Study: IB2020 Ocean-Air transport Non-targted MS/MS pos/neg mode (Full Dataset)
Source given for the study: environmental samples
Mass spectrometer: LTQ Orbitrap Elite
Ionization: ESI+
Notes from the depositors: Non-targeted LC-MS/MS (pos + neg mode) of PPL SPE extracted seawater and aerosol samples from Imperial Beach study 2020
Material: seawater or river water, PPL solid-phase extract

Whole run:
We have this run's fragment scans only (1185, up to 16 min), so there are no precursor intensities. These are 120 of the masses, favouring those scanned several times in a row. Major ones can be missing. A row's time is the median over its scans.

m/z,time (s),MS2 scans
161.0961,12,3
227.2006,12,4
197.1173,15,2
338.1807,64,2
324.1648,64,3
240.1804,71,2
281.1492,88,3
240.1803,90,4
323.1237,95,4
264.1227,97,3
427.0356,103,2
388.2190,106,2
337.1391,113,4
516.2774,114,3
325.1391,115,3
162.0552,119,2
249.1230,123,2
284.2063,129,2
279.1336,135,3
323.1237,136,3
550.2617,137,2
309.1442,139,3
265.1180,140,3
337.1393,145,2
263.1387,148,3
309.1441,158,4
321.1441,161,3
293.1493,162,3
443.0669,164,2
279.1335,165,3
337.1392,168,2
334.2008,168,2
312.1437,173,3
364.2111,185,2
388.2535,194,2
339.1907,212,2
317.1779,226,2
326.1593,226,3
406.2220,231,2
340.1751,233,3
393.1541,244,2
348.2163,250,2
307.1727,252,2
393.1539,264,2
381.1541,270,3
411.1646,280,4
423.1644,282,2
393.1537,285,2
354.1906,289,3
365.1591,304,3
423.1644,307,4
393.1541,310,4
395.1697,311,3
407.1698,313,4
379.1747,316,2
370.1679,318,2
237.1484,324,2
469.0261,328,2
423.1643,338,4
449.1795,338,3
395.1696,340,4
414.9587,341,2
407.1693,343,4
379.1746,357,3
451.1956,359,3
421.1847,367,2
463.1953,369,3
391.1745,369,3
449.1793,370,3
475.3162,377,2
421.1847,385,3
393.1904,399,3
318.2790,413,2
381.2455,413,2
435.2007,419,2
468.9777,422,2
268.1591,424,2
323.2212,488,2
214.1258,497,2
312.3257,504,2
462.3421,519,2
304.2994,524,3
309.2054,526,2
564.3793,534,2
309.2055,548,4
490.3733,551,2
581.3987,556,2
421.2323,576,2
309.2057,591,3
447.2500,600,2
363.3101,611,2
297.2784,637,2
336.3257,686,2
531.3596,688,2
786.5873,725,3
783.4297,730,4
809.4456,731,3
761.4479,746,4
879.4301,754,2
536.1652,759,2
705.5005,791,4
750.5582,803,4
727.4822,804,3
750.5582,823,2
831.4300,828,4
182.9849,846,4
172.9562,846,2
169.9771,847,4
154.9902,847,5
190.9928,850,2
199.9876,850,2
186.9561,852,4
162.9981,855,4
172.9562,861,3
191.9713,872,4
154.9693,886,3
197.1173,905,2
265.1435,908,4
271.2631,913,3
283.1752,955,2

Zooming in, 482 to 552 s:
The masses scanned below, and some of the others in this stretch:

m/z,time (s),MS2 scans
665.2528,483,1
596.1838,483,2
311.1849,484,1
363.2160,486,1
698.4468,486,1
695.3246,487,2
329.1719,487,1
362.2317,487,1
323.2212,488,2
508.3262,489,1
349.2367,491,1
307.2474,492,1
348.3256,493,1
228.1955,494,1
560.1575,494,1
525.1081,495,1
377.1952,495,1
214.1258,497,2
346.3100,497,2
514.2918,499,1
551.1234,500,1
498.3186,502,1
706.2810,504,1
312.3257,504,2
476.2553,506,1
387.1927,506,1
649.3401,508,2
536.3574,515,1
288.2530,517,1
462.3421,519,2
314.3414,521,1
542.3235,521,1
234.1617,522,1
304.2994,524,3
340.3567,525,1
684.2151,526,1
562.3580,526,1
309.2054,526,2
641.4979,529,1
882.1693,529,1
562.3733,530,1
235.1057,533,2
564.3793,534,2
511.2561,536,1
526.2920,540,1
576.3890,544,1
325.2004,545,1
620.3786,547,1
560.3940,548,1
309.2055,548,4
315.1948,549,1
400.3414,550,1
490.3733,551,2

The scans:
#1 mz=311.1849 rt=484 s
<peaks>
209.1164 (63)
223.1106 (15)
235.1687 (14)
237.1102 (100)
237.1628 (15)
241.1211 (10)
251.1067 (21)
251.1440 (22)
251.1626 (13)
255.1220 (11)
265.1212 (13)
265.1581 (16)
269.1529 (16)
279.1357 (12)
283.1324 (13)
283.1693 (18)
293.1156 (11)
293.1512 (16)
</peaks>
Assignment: Ion formula probably C17H27O5+. Confidence 0.83.
Assigned peaks:
255.1220 C13H19O5+ (loss of C4H8)
251.1626 C15H23O3+ (loss of C2H4O2)
241.1211 C16H17O2+
237.1102 C13H17O4+ (loss of C4H10O)
235.1687 C15H23O2+ (loss of C2H4O3)
223.1106 C16H15O+
209.1164 C12H17O3+ (loss of C5H10O2)

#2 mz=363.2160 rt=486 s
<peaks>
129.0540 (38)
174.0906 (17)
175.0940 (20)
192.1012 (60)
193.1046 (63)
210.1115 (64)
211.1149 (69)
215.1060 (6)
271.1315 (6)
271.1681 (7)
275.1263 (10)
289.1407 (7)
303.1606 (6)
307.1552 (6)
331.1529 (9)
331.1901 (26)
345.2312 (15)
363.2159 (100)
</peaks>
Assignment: The ion is C21H31O5+. A better scan would help confirm this.

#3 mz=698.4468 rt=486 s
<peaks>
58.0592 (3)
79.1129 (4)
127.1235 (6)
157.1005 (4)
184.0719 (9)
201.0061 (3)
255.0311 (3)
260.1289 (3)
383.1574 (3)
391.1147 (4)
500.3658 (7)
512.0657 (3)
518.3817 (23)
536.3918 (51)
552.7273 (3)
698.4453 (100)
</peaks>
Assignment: Ion formula probably C37H64NO11+. Confidence 0.57.
Assigned peaks:
698.4453 C37H64NO11+ (precursor)
536.3918 C31H54NO6+ (loss of C6H10O5)
518.3817 C31H52NO5+ (loss of C6H12O6)
157.1005 C12H13+

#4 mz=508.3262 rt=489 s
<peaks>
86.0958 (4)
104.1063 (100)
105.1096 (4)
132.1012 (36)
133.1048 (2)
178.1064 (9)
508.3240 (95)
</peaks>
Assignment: [M+H]+ of C28H45NO7; probably CCC=CCC=CCC=CCC=CCC=CCC(=O)OCC(O)COC(OCC[N+](C)(C)C)C(=O)[O-] or a near isomer. Confidence 0.71.
Assigned peaks:
508.3240 C28H46NO7+ (precursor)
178.1064 C7H16NO4+
132.1012 C6H14NO2+
104.1063 C5H14NO+

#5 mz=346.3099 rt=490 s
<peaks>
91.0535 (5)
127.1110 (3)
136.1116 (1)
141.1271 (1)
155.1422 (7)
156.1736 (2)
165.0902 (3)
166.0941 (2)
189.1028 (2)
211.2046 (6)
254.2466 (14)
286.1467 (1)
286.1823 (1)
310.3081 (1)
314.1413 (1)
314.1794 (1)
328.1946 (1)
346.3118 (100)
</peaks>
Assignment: Candidate ion formulas, none certain: C23H40NO+, score 0.82. Top candidate: [M+H]+ of C23H39NO. Assuming C23H40NO+: fragment formulas: 254.2466 C16H32NO+, 211.2046 C14H27O+, 156.1736 C10H22N+, 155.1422 C10H19O+, 141.1271 C9H17O+, 136.1116 C9H14N+, 127.1110 C8H15O+, 91.0535 C7H7+. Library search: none.

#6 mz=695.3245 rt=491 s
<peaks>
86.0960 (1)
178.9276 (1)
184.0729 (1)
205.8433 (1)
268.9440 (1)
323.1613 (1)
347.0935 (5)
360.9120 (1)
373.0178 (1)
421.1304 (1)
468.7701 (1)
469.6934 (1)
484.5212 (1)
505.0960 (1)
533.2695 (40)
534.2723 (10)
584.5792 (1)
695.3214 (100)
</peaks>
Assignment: Ion formula probably C33H52NaO14+. A better scan would help confirm this. Confidence 0.69.
Assigned peaks:
695.3214 C33H52NaO14+ (precursor)
533.2695 C27H42NaO9+ (loss of C6H10O5)
347.0935 C12H20NaO10+

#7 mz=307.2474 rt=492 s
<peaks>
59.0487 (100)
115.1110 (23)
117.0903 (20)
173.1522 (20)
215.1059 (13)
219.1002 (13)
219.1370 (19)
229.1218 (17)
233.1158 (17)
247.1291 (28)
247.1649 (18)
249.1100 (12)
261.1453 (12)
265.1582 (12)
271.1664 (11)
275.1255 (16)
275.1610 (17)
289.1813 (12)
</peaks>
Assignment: C16H35O5+; most likely C16H34O5 as [M+H]+. No structure assigned.

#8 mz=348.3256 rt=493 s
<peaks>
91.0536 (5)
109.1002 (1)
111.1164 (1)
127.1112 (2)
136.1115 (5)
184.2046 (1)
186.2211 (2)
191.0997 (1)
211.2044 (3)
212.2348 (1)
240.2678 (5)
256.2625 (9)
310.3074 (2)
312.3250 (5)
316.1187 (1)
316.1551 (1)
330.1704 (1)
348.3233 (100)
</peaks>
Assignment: The ion is C23H42NO+. Confidence 1.00.
Assigned peaks:
348.3233 C23H42NO+ (precursor)
256.2625 C16H34NO+ (loss of C7H8)
240.2678 C16H34N+ (loss of C7H8O)
211.2044 C14H27O+ (loss of C9H15N)
186.2211 C12H28N+ (loss of C11H14O)
184.2046 C12H26N+ (loss of C11H16O)
136.1115 C9H14N+
127.1112 C8H15O+
111.1164 C8H15+
109.1002 C8H13+
91.0536 C7H7+

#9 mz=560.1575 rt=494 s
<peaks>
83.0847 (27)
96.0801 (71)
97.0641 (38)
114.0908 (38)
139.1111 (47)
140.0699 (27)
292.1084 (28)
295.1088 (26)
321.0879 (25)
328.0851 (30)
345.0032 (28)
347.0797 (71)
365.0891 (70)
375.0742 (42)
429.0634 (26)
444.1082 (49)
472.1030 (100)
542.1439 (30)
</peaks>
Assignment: Losses from the precursor: H2O to 542.1439. By mass alone: 140.0699 C7H10NO2+, 139.1111 C9H15O+, 114.0908 C6H12NO+, 97.0641 C6H9O+, 96.0801 C6H10N+, 83.0847 C6H11+. Candidate ion formulas, none certain: C19H34N3O12S2+, score 0.10; C30H27ClN3O6+, score 0.08. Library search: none.

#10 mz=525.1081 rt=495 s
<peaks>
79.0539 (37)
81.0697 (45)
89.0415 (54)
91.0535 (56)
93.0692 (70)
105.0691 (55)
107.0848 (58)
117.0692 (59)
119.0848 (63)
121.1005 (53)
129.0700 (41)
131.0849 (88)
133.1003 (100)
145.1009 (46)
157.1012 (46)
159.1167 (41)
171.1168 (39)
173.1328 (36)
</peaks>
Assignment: By mass alone: 145.1009 C11H13+, 133.1003 C10H13+, 131.0849 C10H11+, 121.1005 C9H13+, 119.0848 C9H11+, 117.0692 C9H9+, 107.0848 C8H11+, 105.0691 C8H9+, 93.0692 C7H9+, 91.0535 C7H7+, 81.0697 C6H9+, 79.0539 C6H7+. Possible markers: 91.0535 (benzyl or tropylium). No formula scored well. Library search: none.

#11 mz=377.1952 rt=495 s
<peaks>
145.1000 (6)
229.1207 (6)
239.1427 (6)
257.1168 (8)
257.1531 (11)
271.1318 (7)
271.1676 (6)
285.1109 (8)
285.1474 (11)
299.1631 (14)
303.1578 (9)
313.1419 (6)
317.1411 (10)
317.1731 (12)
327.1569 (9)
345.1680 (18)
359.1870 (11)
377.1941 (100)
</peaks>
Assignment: C21H29O6+; most likely C21H28O6 as [M+H]+. No structure assigned. Confidence 0.85.
Assigned peaks:
377.1941 C21H29O6+ (precursor)
345.1680 C20H25O5+ (loss of CH4O)
327.1569 C20H23O4+
317.1731 C19H25O4+ (loss of C2H4O2)
313.1419 C19H21O4+
303.1578 C18H23O4+ (loss of C3H6O2)
299.1631 C19H23O3+ (loss of C2H6O3)
285.1474 C18H21O3+ (loss of C3H8O3)
271.1676 C18H23O2+ (loss of C3H6O4)
271.1318 C17H19O3+ (loss of C4H10O3)
257.1531 C17H21O2+ (loss of C4H8O4)
257.1168 C16H17O3+ (loss of C5H12O3)
239.1427 C17H19O+ (loss of C4H10O5)
229.1207 C15H17O2+ (loss of C6H12O4)
145.1000 C11H13+

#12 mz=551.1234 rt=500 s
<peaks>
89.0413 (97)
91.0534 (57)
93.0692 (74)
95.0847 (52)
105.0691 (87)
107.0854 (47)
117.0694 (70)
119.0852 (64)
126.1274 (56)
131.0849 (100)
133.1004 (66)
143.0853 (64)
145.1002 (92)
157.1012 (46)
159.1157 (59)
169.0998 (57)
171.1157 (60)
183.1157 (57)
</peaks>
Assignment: By mass alone: 171.1157 C13H15+, 169.0998 C13H13+, 159.1157 C12H15+, 145.1002 C11H13+, 143.0853 C11H11+, 133.1004 C10H13+, 131.0849 C10H11+, 126.1274 C8H16N+, 119.0852 C9H11+, 117.0694 C9H9+, 107.0854 C8H11+, 105.0691 C8H9+, 95.0847 C7H11+, 93.0692 C7H9+, 91.0534 C7H7+. Possible markers: 91.0534 (benzyl or tropylium). No formula scored well. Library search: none.

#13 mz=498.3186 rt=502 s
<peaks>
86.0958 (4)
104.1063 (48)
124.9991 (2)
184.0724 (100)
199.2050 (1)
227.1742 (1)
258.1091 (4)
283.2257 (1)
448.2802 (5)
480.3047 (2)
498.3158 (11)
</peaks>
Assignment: A weak lead: LPC 15:0;O, C23H48NO8P, [M+H]+. Confidence 0.88.
Assigned peaks:
498.3158 C23H49NO8P+ (precursor)
448.2802 C22H43NO6P+
184.0724 C5H15NO4P+
104.1063 C5H14NO+

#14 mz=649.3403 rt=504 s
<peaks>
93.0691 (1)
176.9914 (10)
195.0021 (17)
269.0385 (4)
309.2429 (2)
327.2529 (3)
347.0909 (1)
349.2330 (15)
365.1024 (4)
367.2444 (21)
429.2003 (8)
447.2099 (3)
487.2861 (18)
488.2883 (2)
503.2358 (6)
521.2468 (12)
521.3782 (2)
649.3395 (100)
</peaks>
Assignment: The ion is C29H54NaO14+. A better scan would help confirm this.

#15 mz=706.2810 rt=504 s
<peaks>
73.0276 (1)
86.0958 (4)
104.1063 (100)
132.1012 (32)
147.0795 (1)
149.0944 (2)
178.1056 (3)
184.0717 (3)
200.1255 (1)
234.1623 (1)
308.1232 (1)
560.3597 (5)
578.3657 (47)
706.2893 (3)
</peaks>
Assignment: By mass alone: 132.1012 C6H14NO2+, 104.1063 C5H14NO+. Possible markers: 104.1063 (choline). No formula scored well. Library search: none.

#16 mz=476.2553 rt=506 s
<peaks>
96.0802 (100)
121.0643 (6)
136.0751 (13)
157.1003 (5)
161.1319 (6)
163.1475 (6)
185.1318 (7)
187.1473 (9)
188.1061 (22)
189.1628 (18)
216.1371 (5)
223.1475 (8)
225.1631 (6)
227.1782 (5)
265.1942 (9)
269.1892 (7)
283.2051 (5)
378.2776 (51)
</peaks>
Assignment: Losses from the precursor: H3PO4 to 378.2776. By mass alone: 163.1475 C12H19+, 161.1319 C12H17+, 157.1003 C12H13+, 136.0751 C8H10NO+, 121.0643 C8H9O+, 96.0802 C6H10N+. Candidate ion formulas, none certain: C26H39NO5P+, score 0.33. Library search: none.

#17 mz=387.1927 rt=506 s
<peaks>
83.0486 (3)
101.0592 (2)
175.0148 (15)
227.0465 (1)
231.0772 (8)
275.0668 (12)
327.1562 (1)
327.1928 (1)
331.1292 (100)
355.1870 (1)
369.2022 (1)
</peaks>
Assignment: Ion formula probably C21H27N2O5+. A better scan would help confirm this.

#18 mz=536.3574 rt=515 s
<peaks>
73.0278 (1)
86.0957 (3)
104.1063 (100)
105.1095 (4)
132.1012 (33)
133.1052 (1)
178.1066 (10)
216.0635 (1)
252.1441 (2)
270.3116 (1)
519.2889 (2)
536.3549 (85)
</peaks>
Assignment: Tentatively LDGCC 20:5, CCC=CCC=CCC=CCC=CCC=CCCCC(=O)OCC(O)COC(OCC[N+](C)(C)C)C(=O)[O-] or a related isomer (C30H49NO7, [M+H]+). A better scan would help confirm this. Confidence 0.54.
Assigned peaks:
536.3549 C30H50NO7+ (precursor)
178.1066 C7H16NO4+
132.1012 C6H14NO2+
104.1063 C5H14NO+
Ranked candidates for C30H49NO7 [M+H]+:
LDGCC 20:5, CCC=CCC=CCC=CCC=CCC=CCCCC(=O)OCC(O)COC(OCC[N+](C)(C)C)C(=O)[O-] 0.11
other 0.89

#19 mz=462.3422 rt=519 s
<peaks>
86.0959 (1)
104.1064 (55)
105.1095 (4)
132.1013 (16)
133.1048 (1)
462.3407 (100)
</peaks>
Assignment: Tentatively LDGCC 14:0, CCCCCCCCCCCCCC(=O)OCC(O)COC(OCC[N+](C)(C)C)C(=O)[O-] or a related isomer (C24H47NO7, [M+H]+). Confidence 0.63.
Assigned peaks:
462.3407 C24H48NO7+ (precursor)
132.1013 C6H14NO2+
104.1064 C5H14NO+

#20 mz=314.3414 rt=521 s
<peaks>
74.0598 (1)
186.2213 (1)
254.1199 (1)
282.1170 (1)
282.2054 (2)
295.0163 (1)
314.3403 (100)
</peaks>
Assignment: Ion formula probably C20H44NO+.

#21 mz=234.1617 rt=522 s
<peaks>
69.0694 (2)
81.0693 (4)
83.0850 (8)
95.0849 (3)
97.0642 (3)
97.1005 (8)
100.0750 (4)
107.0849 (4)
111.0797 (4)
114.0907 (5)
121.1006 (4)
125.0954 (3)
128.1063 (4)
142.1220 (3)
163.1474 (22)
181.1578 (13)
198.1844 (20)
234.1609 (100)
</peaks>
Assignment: Ion formula probably C12H25ClNO+. Confidence 0.79.
Assigned peaks:
234.1609 C12H25ClNO+ (precursor)
198.1844 C12H24NO+ (loss of HCl)
142.1220 C8H16NO+ (loss of C4H9Cl)
128.1063 C7H14NO+ (loss of C5H11Cl)
125.0954 C8H13O+
121.1006 C9H13+
114.0907 C6H12NO+ (loss of C6H13Cl)
111.0797 C7H11O+
107.0849 C8H11+
100.0750 C5H10NO+ (loss of C7H15Cl)
97.1005 C7H13+ (loss of C5H12ClNO)
97.0642 C6H9O+
95.0849 C7H11+
83.0850 C6H11+ (loss of C6H14ClNO)
81.0693 C6H9+
69.0694 C5H9+ (loss of C7H16ClNO)

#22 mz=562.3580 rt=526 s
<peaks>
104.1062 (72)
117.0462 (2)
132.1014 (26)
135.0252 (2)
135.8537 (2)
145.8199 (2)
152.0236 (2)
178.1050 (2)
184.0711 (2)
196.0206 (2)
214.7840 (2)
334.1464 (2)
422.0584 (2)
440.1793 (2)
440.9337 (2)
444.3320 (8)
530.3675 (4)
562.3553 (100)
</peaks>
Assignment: By mass alone: 132.1014 C6H14NO2+, 104.1062 C5H14NO+. Possible markers: 104.1062 (choline). No formula scored well. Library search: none.

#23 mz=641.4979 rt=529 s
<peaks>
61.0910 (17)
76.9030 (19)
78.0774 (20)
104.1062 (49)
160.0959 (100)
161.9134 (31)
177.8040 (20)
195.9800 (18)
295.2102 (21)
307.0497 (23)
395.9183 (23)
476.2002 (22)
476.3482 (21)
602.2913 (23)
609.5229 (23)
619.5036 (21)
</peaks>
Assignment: Ion formula probably C37H69O8+. A better scan would help confirm this.

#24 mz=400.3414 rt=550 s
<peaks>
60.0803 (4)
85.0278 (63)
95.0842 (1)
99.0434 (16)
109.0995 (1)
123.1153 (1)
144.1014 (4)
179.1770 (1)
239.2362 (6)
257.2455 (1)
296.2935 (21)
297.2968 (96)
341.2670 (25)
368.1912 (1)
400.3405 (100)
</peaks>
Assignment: acylcarnitine; CAR 16:0; C23H45NO4; [M+H]+.
Assigned peaks:
400.3405 C23H46NO4+ (precursor)
341.2670 C20H37O4+ (loss of C3H9N)
296.2935 C19H38NO+ (loss of C4H8O3)
239.2362 C16H31O+ (loss of C7H15NO3)
99.0434 C5H7O2+
85.0278 C4H5O2+
60.0803 C3H10N+

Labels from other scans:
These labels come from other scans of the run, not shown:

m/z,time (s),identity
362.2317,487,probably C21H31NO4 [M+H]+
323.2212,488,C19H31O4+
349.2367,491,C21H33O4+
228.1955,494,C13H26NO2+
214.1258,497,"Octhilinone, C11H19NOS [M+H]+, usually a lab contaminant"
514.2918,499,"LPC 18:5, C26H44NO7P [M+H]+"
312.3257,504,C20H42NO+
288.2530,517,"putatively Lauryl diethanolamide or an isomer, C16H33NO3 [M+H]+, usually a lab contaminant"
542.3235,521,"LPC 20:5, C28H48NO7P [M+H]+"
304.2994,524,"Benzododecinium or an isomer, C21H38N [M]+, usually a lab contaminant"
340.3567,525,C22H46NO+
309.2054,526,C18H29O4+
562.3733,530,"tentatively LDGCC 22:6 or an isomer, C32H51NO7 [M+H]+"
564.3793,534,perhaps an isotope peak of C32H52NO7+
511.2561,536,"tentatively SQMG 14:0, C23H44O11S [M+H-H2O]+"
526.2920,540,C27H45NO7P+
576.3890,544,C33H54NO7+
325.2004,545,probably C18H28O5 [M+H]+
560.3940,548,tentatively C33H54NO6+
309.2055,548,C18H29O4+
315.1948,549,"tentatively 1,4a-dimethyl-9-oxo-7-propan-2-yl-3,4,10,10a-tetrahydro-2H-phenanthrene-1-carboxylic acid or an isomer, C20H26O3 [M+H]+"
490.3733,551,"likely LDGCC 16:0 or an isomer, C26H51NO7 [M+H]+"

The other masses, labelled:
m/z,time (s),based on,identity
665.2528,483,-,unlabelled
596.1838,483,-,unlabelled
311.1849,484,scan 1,tentatively C17H27O5+
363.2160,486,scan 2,probably C21H31O5+
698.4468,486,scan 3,tentatively C37H64NO11+
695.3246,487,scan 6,tentatively C33H52NaO14+
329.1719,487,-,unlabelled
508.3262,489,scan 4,"likely CCC=CCC=CCC=CCC=CCC=CCC(=O)OCC(O)COC(OCC[N+](C)(C)C)C(=O)[O-] or an isomer, C28H45NO7 [M+H]+"
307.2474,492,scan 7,probably C16H34O5 [M+H]+
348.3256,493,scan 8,C23H42NO+
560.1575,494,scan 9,unlabelled
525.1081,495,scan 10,unlabelled
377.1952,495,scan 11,probably C21H28O6 [M+H]+
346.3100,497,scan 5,unlabelled
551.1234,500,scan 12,unlabelled
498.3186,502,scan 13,"tentatively LPC 15:0;O, C23H48NO8P [M+H]+"
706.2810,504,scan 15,unlabelled
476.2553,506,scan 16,unlabelled
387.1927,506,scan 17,tentatively C21H27N2O5+
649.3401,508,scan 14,probably C29H54NaO14+
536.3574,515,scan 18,"tentatively LDGCC 20:5 or an isomer, C30H49NO7 [M+H]+"
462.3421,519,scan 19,"tentatively LDGCC 14:0 or an isomer, C24H47NO7 [M+H]+"
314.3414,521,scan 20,tentatively C20H44NO+
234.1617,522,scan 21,tentatively C12H25ClNO+
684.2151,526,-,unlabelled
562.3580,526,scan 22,unlabelled
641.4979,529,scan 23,tentatively C37H69O8+
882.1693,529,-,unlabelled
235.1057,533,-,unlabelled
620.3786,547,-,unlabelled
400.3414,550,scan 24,"CAR 16:0, C23H45NO4 [M+H]+"